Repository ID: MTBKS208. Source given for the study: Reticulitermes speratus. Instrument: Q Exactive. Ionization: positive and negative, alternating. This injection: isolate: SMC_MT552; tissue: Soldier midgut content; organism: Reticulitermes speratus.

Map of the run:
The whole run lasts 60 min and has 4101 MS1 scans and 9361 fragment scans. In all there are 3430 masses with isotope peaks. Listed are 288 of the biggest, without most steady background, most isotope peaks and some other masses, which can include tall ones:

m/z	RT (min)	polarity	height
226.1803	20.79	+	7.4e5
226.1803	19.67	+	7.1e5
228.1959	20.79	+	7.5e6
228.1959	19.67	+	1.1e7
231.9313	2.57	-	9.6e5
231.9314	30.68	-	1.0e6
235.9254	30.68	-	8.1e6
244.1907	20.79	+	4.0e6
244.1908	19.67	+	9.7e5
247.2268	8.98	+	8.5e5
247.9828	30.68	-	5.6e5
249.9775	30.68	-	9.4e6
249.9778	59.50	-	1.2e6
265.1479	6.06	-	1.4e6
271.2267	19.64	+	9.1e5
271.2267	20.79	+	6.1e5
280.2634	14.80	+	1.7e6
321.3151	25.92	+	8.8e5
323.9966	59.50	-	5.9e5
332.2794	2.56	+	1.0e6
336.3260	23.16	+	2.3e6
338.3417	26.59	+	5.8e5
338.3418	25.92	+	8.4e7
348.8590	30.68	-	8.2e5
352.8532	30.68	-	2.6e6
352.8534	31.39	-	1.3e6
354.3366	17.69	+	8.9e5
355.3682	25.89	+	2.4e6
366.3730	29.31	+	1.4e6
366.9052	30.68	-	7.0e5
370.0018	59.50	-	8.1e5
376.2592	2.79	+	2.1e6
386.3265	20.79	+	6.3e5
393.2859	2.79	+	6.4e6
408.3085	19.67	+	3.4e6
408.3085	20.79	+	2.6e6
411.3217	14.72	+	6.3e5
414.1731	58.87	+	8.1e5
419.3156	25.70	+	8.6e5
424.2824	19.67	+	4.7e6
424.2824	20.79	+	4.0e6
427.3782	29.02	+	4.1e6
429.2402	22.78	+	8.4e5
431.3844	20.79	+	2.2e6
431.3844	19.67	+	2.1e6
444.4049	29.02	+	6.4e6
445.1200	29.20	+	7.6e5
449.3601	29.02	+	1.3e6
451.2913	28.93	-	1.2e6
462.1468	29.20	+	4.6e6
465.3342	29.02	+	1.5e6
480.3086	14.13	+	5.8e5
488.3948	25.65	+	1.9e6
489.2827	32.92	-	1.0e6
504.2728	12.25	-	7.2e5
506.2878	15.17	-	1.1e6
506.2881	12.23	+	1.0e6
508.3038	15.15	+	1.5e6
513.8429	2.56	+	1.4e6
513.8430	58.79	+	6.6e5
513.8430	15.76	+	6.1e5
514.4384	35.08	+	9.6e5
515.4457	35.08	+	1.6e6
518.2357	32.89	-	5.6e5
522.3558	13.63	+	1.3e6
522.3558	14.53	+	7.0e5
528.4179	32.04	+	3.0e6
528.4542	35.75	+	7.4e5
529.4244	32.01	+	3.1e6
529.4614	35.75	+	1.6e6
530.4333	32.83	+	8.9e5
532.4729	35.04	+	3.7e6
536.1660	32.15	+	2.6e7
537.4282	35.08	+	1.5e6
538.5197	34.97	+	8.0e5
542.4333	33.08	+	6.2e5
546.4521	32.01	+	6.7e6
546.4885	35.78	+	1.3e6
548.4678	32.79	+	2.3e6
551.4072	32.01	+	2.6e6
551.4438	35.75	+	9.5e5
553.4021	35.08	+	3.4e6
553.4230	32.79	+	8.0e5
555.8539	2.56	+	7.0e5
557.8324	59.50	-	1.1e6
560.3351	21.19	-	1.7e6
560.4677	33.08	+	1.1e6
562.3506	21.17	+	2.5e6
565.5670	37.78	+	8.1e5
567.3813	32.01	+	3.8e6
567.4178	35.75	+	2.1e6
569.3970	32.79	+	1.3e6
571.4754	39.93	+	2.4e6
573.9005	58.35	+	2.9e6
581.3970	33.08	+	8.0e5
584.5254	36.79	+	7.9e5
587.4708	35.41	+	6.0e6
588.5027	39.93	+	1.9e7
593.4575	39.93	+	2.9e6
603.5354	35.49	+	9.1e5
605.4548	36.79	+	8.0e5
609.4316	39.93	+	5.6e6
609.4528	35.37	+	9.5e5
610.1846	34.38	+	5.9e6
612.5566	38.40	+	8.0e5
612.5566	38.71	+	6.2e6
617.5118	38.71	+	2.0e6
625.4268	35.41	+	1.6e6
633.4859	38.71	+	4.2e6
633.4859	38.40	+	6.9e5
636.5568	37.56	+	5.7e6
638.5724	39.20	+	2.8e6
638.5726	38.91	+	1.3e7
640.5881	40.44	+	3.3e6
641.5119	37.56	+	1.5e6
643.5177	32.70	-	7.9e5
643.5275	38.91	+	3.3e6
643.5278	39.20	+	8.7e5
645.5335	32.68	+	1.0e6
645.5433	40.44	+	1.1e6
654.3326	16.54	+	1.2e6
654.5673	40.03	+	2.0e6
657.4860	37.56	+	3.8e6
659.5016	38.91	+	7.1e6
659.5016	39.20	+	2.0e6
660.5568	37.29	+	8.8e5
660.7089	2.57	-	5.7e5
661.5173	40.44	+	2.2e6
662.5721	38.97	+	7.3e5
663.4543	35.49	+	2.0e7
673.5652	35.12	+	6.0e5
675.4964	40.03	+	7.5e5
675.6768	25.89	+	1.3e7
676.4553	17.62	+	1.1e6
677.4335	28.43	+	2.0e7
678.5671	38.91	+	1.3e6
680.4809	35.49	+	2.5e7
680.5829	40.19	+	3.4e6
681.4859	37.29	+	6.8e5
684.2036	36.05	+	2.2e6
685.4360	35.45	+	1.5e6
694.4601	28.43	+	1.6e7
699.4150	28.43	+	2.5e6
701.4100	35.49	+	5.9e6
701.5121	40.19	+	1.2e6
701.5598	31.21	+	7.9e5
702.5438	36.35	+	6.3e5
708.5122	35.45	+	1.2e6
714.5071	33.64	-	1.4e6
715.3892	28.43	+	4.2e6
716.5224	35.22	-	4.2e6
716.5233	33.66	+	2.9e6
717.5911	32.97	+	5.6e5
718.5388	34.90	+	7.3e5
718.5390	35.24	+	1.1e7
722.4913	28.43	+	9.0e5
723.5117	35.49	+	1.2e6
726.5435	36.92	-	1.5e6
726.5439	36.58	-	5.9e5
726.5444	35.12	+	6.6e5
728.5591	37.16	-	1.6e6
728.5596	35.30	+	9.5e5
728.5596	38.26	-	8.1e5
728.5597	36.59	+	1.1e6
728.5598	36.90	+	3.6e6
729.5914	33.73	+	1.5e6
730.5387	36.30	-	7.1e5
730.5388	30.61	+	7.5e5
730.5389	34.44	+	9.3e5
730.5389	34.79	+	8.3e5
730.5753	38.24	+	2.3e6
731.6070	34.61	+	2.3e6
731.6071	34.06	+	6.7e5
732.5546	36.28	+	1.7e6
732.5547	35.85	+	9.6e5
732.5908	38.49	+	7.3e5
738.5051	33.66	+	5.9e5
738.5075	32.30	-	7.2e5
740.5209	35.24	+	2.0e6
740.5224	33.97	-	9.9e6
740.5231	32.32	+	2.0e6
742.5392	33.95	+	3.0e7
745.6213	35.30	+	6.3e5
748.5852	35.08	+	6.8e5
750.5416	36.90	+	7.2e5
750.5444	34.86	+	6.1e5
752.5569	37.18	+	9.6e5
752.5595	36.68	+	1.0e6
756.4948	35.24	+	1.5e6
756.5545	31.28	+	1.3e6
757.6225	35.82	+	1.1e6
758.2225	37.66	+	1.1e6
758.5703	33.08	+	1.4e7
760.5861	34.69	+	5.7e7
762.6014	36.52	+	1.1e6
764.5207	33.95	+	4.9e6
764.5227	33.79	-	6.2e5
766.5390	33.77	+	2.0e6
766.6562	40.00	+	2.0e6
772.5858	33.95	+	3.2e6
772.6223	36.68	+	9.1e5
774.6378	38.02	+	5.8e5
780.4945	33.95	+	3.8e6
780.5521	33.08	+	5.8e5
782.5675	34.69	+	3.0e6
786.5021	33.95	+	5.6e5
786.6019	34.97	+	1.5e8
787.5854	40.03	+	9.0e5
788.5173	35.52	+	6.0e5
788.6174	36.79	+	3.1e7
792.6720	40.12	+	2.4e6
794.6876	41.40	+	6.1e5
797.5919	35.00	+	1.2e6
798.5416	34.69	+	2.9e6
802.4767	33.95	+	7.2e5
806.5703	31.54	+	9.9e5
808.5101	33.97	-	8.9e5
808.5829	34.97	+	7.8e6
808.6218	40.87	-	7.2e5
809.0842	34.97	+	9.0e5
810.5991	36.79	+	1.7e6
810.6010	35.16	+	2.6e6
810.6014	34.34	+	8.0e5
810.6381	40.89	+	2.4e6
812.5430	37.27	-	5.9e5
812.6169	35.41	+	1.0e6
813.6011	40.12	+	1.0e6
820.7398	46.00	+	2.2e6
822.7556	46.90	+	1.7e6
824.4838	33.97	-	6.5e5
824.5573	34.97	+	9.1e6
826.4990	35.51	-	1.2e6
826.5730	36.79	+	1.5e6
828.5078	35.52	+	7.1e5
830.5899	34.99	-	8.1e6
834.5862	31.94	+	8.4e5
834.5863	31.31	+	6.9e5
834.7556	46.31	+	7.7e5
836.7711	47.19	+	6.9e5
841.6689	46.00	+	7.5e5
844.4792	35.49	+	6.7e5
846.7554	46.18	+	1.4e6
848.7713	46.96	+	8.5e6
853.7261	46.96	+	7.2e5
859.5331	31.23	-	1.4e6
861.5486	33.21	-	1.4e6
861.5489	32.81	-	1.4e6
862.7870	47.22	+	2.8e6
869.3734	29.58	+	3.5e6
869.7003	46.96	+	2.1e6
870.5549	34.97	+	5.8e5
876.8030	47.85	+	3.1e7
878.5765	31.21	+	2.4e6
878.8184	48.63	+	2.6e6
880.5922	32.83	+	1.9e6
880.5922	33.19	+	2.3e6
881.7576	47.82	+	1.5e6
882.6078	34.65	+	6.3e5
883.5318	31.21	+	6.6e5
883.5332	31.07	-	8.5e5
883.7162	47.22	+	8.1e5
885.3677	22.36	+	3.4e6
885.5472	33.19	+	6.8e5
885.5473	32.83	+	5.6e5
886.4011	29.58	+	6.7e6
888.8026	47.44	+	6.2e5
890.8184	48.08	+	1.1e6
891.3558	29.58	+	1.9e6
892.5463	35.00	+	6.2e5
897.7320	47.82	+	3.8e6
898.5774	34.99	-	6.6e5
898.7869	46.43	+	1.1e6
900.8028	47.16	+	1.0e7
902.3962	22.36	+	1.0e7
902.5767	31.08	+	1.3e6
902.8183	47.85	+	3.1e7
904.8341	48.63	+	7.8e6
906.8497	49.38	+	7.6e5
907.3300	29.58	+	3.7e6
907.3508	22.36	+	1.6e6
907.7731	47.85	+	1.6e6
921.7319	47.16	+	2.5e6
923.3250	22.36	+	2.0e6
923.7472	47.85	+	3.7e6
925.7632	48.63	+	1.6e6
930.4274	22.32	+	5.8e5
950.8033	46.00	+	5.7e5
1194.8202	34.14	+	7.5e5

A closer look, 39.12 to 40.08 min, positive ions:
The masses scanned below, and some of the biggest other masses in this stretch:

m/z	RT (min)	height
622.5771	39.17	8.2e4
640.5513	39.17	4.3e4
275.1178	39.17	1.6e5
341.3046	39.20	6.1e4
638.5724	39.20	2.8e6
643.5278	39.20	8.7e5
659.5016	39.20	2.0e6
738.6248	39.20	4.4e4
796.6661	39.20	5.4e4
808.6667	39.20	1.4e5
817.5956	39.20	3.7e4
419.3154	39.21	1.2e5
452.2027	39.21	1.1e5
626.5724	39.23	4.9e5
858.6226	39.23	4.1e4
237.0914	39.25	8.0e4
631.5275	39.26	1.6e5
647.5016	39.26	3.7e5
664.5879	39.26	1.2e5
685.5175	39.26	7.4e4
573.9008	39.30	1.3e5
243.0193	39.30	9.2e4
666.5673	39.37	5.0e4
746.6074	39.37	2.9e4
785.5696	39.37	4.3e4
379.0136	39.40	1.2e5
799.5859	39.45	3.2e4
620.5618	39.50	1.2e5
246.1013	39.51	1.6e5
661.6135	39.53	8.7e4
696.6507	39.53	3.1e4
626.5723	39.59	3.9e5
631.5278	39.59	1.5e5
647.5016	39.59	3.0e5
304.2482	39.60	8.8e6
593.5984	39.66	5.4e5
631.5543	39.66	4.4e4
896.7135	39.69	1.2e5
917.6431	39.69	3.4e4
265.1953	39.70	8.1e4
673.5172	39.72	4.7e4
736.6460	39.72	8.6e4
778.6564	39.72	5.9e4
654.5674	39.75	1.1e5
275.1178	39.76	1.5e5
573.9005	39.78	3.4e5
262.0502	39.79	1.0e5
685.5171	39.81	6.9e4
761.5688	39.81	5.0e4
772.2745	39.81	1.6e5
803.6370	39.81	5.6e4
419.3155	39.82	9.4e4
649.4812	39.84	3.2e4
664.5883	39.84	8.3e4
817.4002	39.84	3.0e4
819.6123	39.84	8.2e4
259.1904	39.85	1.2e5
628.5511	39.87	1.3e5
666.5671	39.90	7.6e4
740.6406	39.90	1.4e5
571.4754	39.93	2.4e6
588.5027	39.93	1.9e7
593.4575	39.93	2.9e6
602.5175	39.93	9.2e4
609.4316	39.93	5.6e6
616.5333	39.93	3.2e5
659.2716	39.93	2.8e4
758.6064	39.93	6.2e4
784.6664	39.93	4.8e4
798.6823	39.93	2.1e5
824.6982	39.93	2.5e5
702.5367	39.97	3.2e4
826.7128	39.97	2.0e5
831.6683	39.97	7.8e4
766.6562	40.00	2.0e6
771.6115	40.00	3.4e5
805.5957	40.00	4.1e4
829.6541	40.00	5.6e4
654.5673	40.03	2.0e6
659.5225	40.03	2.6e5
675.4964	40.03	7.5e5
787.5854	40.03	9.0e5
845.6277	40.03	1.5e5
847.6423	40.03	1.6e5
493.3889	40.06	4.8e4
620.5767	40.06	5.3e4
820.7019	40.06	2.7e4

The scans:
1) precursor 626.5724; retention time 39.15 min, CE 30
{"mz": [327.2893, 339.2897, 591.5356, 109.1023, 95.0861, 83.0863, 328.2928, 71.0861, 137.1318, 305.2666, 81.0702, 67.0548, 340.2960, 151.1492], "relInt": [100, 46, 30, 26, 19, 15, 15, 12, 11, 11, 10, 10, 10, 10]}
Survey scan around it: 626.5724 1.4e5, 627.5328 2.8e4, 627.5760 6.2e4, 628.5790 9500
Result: [M+NH4]+ of DG 17:0_18:1, C38H72O5 (rule-based lipid annotation).
Fragment ions: m/z 591.5356 C38H71O4+ (H2O + NH3 lost); m/z 339.2897 C21H39O3+; m/z 151.1492 C11H19+; m/z 109.1023 C8H13+; m/z 95.0861 C7H11+; m/z 83.0863 C6H11+; m/z 81.0702 C6H9+; m/z 71.0861 C5H11+; m/z 67.0548 C5H7+

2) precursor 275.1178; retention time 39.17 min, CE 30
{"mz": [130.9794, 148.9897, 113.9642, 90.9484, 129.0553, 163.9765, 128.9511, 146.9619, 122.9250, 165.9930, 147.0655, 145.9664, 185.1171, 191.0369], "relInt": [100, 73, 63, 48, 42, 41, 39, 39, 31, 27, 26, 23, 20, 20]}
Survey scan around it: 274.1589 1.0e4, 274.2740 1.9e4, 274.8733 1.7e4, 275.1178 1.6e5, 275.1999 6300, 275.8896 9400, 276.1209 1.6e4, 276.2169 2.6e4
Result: Probably not a sample metabolite as such: iron adduct ion, FeC11H25NO3+. Confidence 0.91.

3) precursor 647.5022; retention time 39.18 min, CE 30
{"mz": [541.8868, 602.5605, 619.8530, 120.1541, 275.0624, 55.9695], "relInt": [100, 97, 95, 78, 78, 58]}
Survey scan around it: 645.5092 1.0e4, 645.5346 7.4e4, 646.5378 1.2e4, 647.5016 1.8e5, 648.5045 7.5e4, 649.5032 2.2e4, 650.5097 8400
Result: Appears at about the same time as scan 1, and together they fit one molecule, C38H72O5, as [M+NH4]+ there and [M+K]+ here. So this ion is probably C38H72KO5+.

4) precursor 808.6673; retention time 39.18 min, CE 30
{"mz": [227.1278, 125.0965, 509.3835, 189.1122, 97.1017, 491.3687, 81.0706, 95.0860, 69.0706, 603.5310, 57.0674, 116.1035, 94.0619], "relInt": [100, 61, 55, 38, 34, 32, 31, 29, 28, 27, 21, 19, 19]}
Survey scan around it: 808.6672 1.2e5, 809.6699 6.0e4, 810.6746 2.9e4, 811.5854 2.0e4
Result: Tentative composition C48H90NO8+.
Fragment ions: m/z 227.1278 C12H19O4+; m/z 189.1122 C9H17O4+; m/z 125.0965 C8H13O+; m/z 97.1017 C7H13+; m/z 95.0860 C7H11+; m/z 81.0706 C6H9+; m/z 69.0706 C5H9+

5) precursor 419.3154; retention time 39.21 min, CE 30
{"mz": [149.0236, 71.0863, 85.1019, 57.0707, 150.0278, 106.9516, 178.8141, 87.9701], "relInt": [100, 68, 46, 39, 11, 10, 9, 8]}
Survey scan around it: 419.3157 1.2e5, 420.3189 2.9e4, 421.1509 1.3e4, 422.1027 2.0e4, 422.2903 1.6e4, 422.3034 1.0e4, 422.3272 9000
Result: C26H43O4+; most likely C26H42O4 as [M+H]+. No structure assigned. Confidence 0.98.
Fragment ions: m/z 149.0236 C8H5O3+; m/z 85.1019 C6H13+; m/z 71.0863 C5H11+; m/z 57.0707 C4H9+

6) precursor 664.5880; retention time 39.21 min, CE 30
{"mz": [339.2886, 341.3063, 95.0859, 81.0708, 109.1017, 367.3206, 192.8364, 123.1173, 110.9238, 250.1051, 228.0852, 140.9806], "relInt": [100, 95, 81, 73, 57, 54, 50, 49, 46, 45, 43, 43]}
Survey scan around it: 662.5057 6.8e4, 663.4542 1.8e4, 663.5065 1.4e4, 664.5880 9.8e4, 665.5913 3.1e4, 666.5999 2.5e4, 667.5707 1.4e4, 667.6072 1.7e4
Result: Tentative composition C41H78NO5+.

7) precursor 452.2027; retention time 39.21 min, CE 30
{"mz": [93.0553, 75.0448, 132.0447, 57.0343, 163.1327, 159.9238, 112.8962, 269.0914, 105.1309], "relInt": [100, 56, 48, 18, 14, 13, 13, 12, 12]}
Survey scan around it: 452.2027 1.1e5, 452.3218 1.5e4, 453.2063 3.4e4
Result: C21H30N3O8+; most likely C21H26N2O8 as [M+NH4]+. No structure assigned. Confidence 0.88. Likely class: Benzene and substituted derivatives. A better scan would help confirm this.
Fragment ions: m/z 163.1327 C8H19O3+; m/z 132.0447 C8H6NO+; m/z 93.0553 C3H9O3+; m/z 75.0448 C3H7O2+; m/z 57.0343 C3H5O+
Ranked candidates for C21H26N2O8 [M+NH4]+: O=C(Nc1ccc(Cc2ccc(NC(=O)OCC(O)CO)cc2)cc1)OCC(O)CO (in silico): 17%; O=C(Nc1ccc(Cc2ccc(NC(=O)OC(CO)CO)cc2)cc1)OC(CO)CO: 5%; other: 78%

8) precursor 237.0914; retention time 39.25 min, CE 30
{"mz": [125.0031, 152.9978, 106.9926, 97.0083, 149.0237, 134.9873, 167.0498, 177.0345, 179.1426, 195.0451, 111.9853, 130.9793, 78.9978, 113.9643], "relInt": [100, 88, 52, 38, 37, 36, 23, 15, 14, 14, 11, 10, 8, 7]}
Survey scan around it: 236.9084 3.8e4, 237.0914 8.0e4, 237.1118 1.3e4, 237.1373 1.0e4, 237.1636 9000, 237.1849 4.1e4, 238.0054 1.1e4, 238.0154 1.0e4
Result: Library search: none. No formula scored well. The spectrum may be mixed.

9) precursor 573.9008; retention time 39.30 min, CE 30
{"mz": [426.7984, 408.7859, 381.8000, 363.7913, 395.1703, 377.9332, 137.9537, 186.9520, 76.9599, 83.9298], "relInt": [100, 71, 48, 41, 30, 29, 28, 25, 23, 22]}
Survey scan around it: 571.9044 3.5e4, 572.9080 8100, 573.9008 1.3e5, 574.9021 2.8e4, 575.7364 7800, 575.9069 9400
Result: Reads as inorganic or metal-containing ion. Confidence 0.80.

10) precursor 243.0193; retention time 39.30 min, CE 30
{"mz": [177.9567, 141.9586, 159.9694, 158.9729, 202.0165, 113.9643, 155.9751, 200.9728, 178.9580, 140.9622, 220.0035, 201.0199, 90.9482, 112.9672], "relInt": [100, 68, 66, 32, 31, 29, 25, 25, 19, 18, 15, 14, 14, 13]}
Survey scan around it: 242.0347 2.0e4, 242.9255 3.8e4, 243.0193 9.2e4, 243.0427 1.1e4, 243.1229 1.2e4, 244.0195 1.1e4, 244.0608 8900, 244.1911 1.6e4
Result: Reads as inorganic or metal-containing ion. Confidence 0.80.

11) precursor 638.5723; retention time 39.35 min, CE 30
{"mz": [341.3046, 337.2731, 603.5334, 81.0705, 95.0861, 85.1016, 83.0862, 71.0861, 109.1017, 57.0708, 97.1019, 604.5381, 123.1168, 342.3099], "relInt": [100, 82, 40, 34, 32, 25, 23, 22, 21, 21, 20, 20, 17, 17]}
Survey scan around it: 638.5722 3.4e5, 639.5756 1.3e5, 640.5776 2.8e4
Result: [M+NH4]+ of DG 18:0_18:2, C39H72O5 (rule-based lipid annotation).
Fragment ions: m/z 123.1168 C9H15+; m/z 109.1017 C8H13+; m/z 97.1019 C7H13+; m/z 95.0861 C7H11+; m/z 85.1016 C6H13+; m/z 83.0862 C6H11+; m/z 81.0705 C6H9+; m/z 71.0861 C5H11+; m/z 57.0708 C4H9+

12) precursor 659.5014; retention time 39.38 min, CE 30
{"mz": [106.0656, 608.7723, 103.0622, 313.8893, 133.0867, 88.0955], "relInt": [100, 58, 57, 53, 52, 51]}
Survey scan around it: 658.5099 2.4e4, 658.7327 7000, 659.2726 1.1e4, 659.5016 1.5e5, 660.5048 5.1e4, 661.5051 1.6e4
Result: Appears at about the same time as scan 11, and together they fit one molecule, C39H72O5, as [M+NH4]+ there and [M+K]+ here. So this ion is probably C39H72KO5+.

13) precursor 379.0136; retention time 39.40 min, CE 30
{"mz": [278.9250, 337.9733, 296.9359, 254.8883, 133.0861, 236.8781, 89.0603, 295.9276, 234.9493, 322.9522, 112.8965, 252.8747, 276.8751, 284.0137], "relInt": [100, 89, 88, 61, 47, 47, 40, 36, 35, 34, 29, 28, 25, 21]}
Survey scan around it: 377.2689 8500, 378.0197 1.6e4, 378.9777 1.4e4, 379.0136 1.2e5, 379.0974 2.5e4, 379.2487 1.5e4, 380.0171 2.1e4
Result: Reads as inorganic or metal-containing ion. Confidence 0.80.

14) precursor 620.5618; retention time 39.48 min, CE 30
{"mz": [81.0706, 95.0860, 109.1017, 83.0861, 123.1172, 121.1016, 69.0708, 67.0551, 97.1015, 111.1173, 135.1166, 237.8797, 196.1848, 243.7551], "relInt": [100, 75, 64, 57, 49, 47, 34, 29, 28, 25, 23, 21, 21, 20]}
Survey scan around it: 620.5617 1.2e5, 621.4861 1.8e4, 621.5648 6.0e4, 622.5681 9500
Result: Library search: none. Ranked ion formulas (unconfirmed): C39H74NO4+ 0.81. Top candidate: [M+NH4]+ of C39H70O4. Assuming C39H74NO4+: assigned product ions: 135.1166 C10H15+, 123.1172 C9H15+, 121.1016 C9H13+, 111.1173 C8H15+, 109.1017 C8H13+, 97.1015 C7H13+, 95.0860 C7H11+, 83.0861 C6H11+, 81.0706 C6H9+, 69.0708 C5H9+, 67.0551 C5H7+.

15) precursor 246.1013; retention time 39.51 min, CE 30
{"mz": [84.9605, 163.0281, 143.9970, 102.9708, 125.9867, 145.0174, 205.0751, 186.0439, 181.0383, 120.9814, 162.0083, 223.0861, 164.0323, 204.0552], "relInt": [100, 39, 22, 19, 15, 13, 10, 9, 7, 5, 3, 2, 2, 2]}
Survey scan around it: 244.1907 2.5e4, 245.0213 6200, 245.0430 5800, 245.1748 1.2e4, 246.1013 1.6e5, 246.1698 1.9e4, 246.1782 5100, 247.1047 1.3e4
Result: Probably not a sample metabolite as such: calcium adduct ion, CaC9H20NO4+. Confidence 0.85.

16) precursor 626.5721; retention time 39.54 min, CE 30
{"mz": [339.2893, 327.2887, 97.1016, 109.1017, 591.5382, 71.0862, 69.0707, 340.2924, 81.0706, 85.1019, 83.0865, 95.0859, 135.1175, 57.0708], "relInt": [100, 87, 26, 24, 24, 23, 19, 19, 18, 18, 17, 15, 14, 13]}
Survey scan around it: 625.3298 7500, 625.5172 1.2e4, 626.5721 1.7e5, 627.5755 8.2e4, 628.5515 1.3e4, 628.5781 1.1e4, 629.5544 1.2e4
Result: DG 17:0_18:1, C38H72O5, [M+NH4]+; diacylglycerol by its class-specific fragments.
Fragment ions: m/z 591.5382 C38H71O4+ (H2O + NH3 lost); m/z 135.1175 C10H15+; m/z 109.1017 C8H13+; m/z 97.1016 C7H13+; m/z 95.0859 C7H11+; m/z 85.1019 C6H13+; m/z 83.0865 C6H11+; m/z 81.0706 C6H9+; m/z 71.0862 C5H11+; m/z 69.0707 C5H9+; m/z 57.0708 C4H9+

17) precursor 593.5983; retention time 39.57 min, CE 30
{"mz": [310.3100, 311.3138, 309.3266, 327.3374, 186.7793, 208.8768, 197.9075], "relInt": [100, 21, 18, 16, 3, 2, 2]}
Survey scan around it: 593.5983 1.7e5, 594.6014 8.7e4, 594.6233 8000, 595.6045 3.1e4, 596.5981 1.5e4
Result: The ion is C38H77N2O2+.

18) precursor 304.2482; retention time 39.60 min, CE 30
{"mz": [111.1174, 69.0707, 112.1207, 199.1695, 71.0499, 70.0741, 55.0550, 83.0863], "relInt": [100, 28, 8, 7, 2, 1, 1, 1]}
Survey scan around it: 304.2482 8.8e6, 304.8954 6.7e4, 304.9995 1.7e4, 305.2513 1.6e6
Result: [M+NH4]+ of C16H30O4, probably 2,2,4-Trimethyl-1,3-pentadienol diisobutyrate, CC(C)C(=O)OCC(C)(C)C(OC(=O)C(C)C)C(C)C. Confidence 0.87. Likely class: Carboxylic acids and derivatives.
Fragment ions: m/z 199.1695 C12H23O2+; m/z 111.1174 C8H15+; m/z 69.0707 C5H9+
Ranked candidates for C16H30O4 [M+NH4]+: 2,2,4-Trimethyl-1,3-pentadienol diisobutyrate, CC(C)C(=O)OCC(C)(C)C(OC(=O)C(C)C)C(C)C: 87%; (3-butanoyloxy-2,2,4-trimethylpentyl) butanoate, CCCC(=O)OCC(C)(C)C(OC(=O)CCC)C(C)C: 4%; other: 9%

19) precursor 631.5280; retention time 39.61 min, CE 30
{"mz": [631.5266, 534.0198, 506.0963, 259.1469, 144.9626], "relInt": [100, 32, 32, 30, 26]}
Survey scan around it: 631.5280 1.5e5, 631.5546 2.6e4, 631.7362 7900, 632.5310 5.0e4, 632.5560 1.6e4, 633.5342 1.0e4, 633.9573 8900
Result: Appears at about the same time as scan 16, and the two masses fit one molecule, C38H72O5, as [M+NH4]+ there and [M+Na]+ here. The ion is then C38H72NaO5+.

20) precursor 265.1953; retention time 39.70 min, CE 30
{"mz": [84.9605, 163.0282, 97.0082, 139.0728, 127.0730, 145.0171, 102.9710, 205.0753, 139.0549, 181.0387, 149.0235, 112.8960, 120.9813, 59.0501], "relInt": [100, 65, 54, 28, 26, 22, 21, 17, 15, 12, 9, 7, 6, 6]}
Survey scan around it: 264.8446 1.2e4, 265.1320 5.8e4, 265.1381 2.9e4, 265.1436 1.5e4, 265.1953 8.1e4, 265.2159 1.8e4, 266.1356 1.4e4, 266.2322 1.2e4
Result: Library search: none. No formula scored well. The spectrum may be mixed.

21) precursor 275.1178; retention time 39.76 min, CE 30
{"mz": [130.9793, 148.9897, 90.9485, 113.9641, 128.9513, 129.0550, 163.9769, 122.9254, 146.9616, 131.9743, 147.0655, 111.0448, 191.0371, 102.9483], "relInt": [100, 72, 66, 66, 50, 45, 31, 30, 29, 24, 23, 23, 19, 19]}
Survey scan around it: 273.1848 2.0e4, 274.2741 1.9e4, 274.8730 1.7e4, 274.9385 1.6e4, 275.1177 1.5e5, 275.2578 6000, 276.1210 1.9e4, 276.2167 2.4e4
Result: Probably not a sample metabolite as such: iron adduct ion, FeC11H25NO3+. Confidence 0.91.

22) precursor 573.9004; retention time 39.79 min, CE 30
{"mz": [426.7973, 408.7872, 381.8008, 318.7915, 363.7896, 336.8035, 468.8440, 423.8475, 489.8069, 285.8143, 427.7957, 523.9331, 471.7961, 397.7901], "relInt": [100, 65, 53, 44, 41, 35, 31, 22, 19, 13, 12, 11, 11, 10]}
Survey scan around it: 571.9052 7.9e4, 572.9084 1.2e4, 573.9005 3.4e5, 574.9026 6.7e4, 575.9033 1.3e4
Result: Reads as inorganic or metal-containing ion. Confidence 0.80.

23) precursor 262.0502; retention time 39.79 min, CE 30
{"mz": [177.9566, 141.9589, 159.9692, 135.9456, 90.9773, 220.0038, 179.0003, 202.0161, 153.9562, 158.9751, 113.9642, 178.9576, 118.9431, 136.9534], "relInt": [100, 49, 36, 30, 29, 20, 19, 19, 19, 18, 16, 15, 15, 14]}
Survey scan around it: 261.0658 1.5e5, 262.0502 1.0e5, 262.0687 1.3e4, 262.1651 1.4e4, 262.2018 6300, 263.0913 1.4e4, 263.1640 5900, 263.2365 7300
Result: Reads as inorganic or metal-containing ion. Confidence 0.80.

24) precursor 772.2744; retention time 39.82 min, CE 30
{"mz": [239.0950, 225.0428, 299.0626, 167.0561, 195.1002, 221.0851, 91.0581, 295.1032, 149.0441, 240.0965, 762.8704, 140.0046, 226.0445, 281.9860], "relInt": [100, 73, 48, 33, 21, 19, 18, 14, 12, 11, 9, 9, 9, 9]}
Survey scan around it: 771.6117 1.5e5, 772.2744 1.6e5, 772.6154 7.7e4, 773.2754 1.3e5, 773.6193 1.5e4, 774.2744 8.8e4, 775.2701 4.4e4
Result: Reads as siloxane background ion. Confidence 0.95. The spectrum may be mixed.

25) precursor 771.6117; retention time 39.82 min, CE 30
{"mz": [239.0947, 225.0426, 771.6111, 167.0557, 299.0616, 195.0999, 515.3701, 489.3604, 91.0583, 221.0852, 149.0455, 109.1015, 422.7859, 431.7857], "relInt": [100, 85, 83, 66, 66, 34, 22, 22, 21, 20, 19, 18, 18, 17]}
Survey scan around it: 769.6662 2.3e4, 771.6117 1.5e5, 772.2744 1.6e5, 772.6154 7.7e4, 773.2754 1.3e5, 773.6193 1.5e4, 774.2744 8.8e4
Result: The ion is C46H84NaO7+. This ion alone may not settle the call. Some main peaks are unassigned, so the spectrum may be mixed. The spectrum may be mixed.

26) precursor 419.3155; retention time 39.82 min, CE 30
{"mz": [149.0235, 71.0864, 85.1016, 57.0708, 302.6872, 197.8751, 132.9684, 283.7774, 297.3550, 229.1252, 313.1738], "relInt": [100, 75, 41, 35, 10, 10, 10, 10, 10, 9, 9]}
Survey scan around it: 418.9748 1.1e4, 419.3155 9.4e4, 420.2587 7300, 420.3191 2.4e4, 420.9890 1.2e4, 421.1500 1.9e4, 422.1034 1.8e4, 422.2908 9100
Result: C26H43O4+; most likely C26H42O4 as [M+H]+. No structure assigned. Confidence 0.96. Likely class: Benzene and substituted derivatives.
Fragment ions: m/z 149.0235 C8H5O3+; m/z 85.1016 C6H13+; m/z 71.0864 C5H11+; m/z 57.0708 C4H9+

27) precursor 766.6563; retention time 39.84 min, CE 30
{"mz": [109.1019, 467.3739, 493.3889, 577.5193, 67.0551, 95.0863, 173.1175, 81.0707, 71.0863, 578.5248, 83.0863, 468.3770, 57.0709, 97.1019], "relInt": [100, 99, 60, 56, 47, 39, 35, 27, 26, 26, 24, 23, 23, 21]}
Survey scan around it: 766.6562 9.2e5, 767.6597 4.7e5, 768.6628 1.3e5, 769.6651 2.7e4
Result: Elutes with scan 25, and together they fit one molecule, C46H84O7, as [M+Na]+ there and [M+NH4]+ here. That would make the ion C46H88NO7+.
Fragment ions: m/z 577.5193 C37H69O4+; m/z 493.3889 C30H53O5+; m/z 467.3739 C28H51O5+; m/z 173.1175 C9H17O3+; m/z 109.1019 C8H13+; m/z 97.1019 C7H13+; m/z 95.0863 C7H11+; m/z 83.0863 C6H11+; m/z 81.0707 C6H9+; m/z 71.0863 C5H11+; m/z 67.0551 C5H7+; m/z 57.0709 C4H9+

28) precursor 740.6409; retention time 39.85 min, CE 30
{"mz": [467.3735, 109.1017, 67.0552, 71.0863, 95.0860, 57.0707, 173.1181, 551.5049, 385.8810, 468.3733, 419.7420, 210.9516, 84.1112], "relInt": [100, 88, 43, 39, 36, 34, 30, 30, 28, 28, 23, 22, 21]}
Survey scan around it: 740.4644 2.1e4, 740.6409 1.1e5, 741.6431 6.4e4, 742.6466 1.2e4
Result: Tentative composition C44H86NO7+.
Fragment ions: m/z 551.5049 C35H67O4+; m/z 467.3735 C28H51O5+; m/z 173.1181 C9H17O3+; m/z 109.1017 C8H13+; m/z 95.0860 C7H11+; m/z 71.0863 C5H11+; m/z 67.0552 C5H7+; m/z 57.0707 C4H9+

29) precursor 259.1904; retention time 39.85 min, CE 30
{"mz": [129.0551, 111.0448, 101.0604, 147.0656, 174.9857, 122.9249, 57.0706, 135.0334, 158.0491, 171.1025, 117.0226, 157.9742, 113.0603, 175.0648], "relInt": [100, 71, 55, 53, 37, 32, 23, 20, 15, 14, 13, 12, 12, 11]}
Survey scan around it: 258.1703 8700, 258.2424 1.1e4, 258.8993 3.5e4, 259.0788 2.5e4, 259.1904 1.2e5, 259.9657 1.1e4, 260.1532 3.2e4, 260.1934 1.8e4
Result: Tentatively dibutyladipate, CCCCOC(=O)CCCCC(=O)OCCCC (C14H26O4, [M+H]+). Confidence 0.54.
Fragment ions: m/z 171.1025 C9H15O3+ (C5H12O lost); m/z 147.0656 C6H11O4+; m/z 129.0551 C6H9O3+; m/z 113.0603 C6H9O2+; m/z 111.0448 C6H7O2+; m/z 101.0604 C5H9O2+; m/z 57.0706 C4H9+
Ranked candidates for C14H26O4 [M+H]+: dibutyladipate, CCCCOC(=O)CCCCC(=O)OCCCC: 54%; Diisobutyl adipate, CC(C)COC(=O)CCCCC(=O)OCC(C)C: 19%; other: 27%

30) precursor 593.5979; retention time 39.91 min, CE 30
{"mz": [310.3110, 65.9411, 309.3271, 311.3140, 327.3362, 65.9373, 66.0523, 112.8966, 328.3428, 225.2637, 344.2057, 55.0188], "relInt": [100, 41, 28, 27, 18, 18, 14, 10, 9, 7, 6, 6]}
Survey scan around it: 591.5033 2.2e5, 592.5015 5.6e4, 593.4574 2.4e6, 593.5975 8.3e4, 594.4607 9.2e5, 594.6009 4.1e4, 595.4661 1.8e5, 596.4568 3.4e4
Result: Tentative composition C38H77N2O2+. The call may need more than this one scan. Confidence 0.84. The spectrum may be mixed.
Fragment ions: m/z 310.3110 C20H40NO+; m/z 309.3271 C20H41N2+; m/z 55.0188 C3H3O+
Ranked candidates for C38H76N2O2 [M+H]+: CCCCCCCCCCCCCCCCCC(=O)NCCNC(=O)CCCCCCCCCCCCCCCCC: 52%; N-(2-aminoethyl)-N-octadecanoyloctadecanamide, CCCCCCCCCCCCCCCCCC(=O)N(CCN)C(=O)CCCCCCCCCCCCCCCCC: 3%; other: 45%

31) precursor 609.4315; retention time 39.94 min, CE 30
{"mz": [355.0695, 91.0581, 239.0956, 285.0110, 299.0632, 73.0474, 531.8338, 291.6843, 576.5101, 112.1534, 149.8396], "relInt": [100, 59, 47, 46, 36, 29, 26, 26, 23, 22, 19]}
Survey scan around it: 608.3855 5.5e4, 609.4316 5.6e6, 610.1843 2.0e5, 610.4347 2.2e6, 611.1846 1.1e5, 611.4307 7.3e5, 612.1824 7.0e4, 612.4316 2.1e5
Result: Reads as siloxane background ion. Confidence 0.95.

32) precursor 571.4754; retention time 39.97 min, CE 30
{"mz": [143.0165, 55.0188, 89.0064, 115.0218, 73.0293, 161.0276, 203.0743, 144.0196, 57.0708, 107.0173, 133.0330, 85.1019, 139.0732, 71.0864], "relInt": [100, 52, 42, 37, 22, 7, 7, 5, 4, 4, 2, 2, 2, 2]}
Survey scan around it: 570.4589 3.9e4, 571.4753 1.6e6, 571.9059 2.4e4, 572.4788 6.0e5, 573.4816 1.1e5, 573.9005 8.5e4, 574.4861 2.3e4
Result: Tentative composition C34H67O4S+. Confidence 0.58.
Fragment ions: m/z 203.0743 C9H15O3S+; m/z 161.0276 C6H9O3S+; m/z 143.0165 C6H7O2S+; m/z 115.0218 C5H7OS+; m/z 89.0064 C3H5OS+; m/z 73.0293 C3H5O2+; m/z 55.0188 C3H3O+
Ranked candidates for C34H66O4S [M+H]+: tetradecyl 3-(3-oxo-3-tetradecoxypropyl)sulfanylpropanoate, CCCCCCCCCCCCCCOC(=O)CCSCCC(=O)OCCCCCCCCCCCCCC: 8%; CCCCCCCCCCCCCCCCCCCCCCCCCOC(=O)CCSCCC(=O)OCCC (in silico): 5%; dodecyl 3-(3-hexadecoxy-3-oxopropyl)sulfanylpropanoate, CCCCCCCCCCCCCCCCOC(=O)CCSCCC(=O)OCCCCCCCCCCCC: 3%; CCCCCCCCCCCCCCCOC(=O)CCSCCC(=O)OCCCCCCCCCCCCC (in silico): 3%; other: 81%

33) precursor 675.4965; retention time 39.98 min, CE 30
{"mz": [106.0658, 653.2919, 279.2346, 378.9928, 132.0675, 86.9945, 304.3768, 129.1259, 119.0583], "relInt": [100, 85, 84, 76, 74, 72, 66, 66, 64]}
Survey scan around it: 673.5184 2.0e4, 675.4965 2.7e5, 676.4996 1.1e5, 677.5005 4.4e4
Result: The ion is C39H72KO6+. This ion alone may not settle the call. Some main peaks are unassigned, so the spectrum may be mixed.

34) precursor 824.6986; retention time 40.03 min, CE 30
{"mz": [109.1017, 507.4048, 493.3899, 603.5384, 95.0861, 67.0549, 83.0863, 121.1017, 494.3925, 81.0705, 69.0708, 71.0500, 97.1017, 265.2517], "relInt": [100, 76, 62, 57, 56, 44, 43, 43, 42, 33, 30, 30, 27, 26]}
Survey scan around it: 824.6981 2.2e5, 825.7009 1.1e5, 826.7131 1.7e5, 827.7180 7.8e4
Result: C49H94NO8+; most likely C49H90O8 as [M+NH4]+. No structure assigned. Confidence 0.90.
Fragment ions: m/z 507.4048 C31H55O5+; m/z 493.3899 C30H53O5+; m/z 121.1017 C9H13+; m/z 109.1017 C8H13+; m/z 97.1017 C7H13+; m/z 95.0861 C7H11+; m/z 83.0863 C6H11+; m/z 81.0705 C6H9+; m/z 71.0500 C4H7O+; m/z 69.0708 C5H9+; m/z 67.0549 C5H7+
Ranked candidates for C49H90O8 [M+NH4]+: CCCCCCCCC=CCCCCCCCC(=O)OCC(COC(=O)CCCCCCCC=CCCCCCCCC)OC(=O)CCCCCCCC(O)OC (in silico): 10%; other: 90%

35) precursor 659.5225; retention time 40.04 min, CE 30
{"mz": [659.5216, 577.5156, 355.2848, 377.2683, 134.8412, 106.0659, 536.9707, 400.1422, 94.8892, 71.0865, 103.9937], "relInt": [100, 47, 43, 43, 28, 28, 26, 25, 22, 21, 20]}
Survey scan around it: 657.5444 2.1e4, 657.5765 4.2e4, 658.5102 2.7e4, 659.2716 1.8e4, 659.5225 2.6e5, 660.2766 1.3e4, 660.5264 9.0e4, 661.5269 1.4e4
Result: Elutes with scan 33, and the two masses fit one molecule, C39H72O6, as [M+K]+ there and [M+Na]+ here. The ion is then C39H72NaO6+.

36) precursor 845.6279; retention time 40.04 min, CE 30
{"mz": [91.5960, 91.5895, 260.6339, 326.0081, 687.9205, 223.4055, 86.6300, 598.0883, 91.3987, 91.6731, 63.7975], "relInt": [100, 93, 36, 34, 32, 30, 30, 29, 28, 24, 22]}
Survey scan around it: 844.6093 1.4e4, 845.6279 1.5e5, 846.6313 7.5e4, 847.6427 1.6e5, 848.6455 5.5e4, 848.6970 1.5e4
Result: Elutes with scan 34, and together they fit one molecule, C49H90O8, as [M+NH4]+ there and [M+K]+ here. The ion is then C49H90KO8+.

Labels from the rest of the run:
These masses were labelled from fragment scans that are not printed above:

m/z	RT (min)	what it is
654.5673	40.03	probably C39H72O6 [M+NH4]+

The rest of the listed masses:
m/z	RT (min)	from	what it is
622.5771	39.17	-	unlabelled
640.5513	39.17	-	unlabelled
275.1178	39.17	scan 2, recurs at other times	probably an iron adduct ion (perhaps background, or a peak's tail)
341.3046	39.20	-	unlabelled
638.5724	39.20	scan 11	DG 18:0_18:2, C39H72O5 [M+NH4]+
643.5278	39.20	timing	probably [M+Na]+ of the molecule that gives 638.5724 (DG 18:0_18:2)
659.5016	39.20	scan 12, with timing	probably [M+K]+ of the molecule that gives 638.5724 (DG 18:0_18:2)
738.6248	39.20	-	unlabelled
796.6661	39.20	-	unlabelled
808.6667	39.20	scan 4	tentatively C48H90NO8+
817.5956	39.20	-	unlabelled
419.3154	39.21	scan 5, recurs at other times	probably C26H42O4 [M+H]+ (perhaps background, or a peak's tail)
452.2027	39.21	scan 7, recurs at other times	probably C21H26N2O8 [M+NH4]+ (perhaps background, or a peak's tail)
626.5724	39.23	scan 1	DG 17:0_18:1, C38H72O5 [M+NH4]+
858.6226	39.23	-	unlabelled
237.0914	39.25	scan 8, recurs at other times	unlabelled (perhaps background, or a peak's tail)
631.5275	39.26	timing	probably [M+Na]+ of the molecule that gives 626.5724 (DG 17:0_18:1)
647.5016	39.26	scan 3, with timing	probably [M+K]+ of the molecule that gives 626.5724 (DG 17:0_18:1)
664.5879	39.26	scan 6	tentatively C41H78NO5+
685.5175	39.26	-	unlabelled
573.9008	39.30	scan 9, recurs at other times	probably an inorganic or metal-containing ion (perhaps background, or a peak's tail)
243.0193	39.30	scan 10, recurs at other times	probably an inorganic or metal-containing ion (perhaps background, or a peak's tail)
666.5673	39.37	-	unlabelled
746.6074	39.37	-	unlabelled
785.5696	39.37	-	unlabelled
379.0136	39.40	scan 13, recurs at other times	probably an inorganic or metal-containing ion (perhaps background, or a peak's tail)
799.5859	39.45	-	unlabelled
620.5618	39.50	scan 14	unlabelled
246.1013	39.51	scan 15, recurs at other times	probably a calcium adduct ion (perhaps background, or a peak's tail)
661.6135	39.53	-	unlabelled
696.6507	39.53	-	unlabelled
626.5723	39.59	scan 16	DG 17:0_18:1, C38H72O5 [M+NH4]+
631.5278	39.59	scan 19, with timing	probably [M+Na]+ of the molecule that gives 626.5723 (DG 17:0_18:1)
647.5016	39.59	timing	probably [M+K]+ of the molecule that gives 626.5723 (DG 17:0_18:1)
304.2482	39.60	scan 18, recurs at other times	likely 2,2,4-Trimethyl-1,3-pentadienol diisobutyrate, C16H30O4 [M+NH4]+, usually a lab contaminant (perhaps background, or a peak's tail)
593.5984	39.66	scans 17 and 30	probably C38H77N2O2+
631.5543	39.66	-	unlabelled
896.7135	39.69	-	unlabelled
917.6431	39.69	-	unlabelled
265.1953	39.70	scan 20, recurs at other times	unlabelled (perhaps background, or a peak's tail)
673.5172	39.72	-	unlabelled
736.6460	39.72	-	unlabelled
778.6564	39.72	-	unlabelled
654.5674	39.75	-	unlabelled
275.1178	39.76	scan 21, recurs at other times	probably an iron adduct ion (perhaps background, or a peak's tail)
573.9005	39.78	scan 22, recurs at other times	probably an inorganic or metal-containing ion (perhaps background, or a peak's tail)
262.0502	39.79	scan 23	probably an inorganic or metal-containing ion
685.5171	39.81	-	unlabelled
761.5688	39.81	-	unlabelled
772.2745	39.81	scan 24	probably a siloxane background ion
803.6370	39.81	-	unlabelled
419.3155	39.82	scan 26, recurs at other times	probably C26H42O4 [M+H]+ (perhaps background, or a peak's tail)
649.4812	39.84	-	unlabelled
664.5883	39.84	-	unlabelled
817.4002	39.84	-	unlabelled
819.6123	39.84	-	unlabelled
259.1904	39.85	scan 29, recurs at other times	tentatively dibutyladipate, C14H26O4 [M+H]+, usually a lab contaminant (perhaps background, or a peak's tail)
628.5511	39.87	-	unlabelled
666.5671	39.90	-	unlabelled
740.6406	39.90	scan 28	tentatively C44H86NO7+
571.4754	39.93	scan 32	tentatively C34H67O4S+, which with 593.4575, 588.5027 and 609.4316 fits [M+H]+ of C34H66O4S
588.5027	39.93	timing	probably [M+NH4]+ of the molecule that gives 571.4754 (tentatively C34H66O4S)
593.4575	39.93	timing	probably [M+Na]+ of the molecule that gives 571.4754 (tentatively C34H66O4S)
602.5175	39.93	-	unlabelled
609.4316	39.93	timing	probably [M+K]+ of the molecule that gives 571.4754 (tentatively C34H66O4S)
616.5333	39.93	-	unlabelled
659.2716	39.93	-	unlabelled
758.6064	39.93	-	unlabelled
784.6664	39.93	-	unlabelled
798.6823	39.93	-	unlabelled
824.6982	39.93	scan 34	probably C49H90O8 [M+NH4]+
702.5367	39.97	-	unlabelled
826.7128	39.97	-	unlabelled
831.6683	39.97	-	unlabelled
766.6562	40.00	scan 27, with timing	probably [M+NH4]+ of the molecule that gives 771.6115 (C46H84O7)
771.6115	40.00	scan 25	probably C46H84NaO7+ (the spectrum may be mixed), which with 766.6562 and 787.5854 fits [M+Na]+ of C46H84O7
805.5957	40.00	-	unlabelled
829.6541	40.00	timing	probably [M+Na]+ of the molecule that gives 824.6982 (C49H90O8)
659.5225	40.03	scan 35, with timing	probably [M+Na]+ of the molecule that gives 654.5673 (C39H72O6)
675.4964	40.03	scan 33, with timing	probably [M+K]+ of the molecule that gives 654.5673 (C39H72O6)
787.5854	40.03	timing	probably [M+K]+ of the molecule that gives 771.6115 (C46H84O7)
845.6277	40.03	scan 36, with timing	probably [M+K]+ of the molecule that gives 824.6982 (C49H90O8)
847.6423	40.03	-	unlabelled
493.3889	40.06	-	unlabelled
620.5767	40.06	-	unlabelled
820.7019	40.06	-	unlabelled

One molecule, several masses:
- At 39.20 min, 3 masses probably come from one molecule, DG 18:0_18:2 (C39H72O5): 638.5724 [M+NH4]+, 643.5278 [M+Na]+ and 659.5016 [M+K]+.
- At 39.23 min, 3 masses probably come from one molecule, DG 17:0_18:1 (C38H72O5): 626.5724 [M+NH4]+, 631.5275 [M+Na]+ and 647.5016 [M+K]+.
- At 39.59 min, 3 masses probably come from one molecule, DG 17:0_18:1 (C38H72O5): 626.5723 [M+NH4]+, 631.5278 [M+Na]+ and 647.5016 [M+K]+.
- At 39.93 min, 3 masses probably come from one molecule, C49H90O8: 824.6982 [M+NH4]+, 829.6541 [M+Na]+ and 845.6277 [M+K]+.
- At 39.93 min, 4 masses probably come from one molecule, C34H66O4S: 571.4754 [M+H]+, 593.4575 [M+Na]+, 588.5027 [M+NH4]+ and 609.4316 [M+K]+.
- At 40.00 min, 3 masses probably come from one molecule, C46H84O7: 771.6115 [M+Na]+, 766.6562 [M+NH4]+ and 787.5854 [M+K]+.
- At 40.03 min, 3 masses probably come from one molecule, C39H72O6: 654.5673 [M+NH4]+, 659.5225 [M+Na]+ and 675.4964 [M+K]+.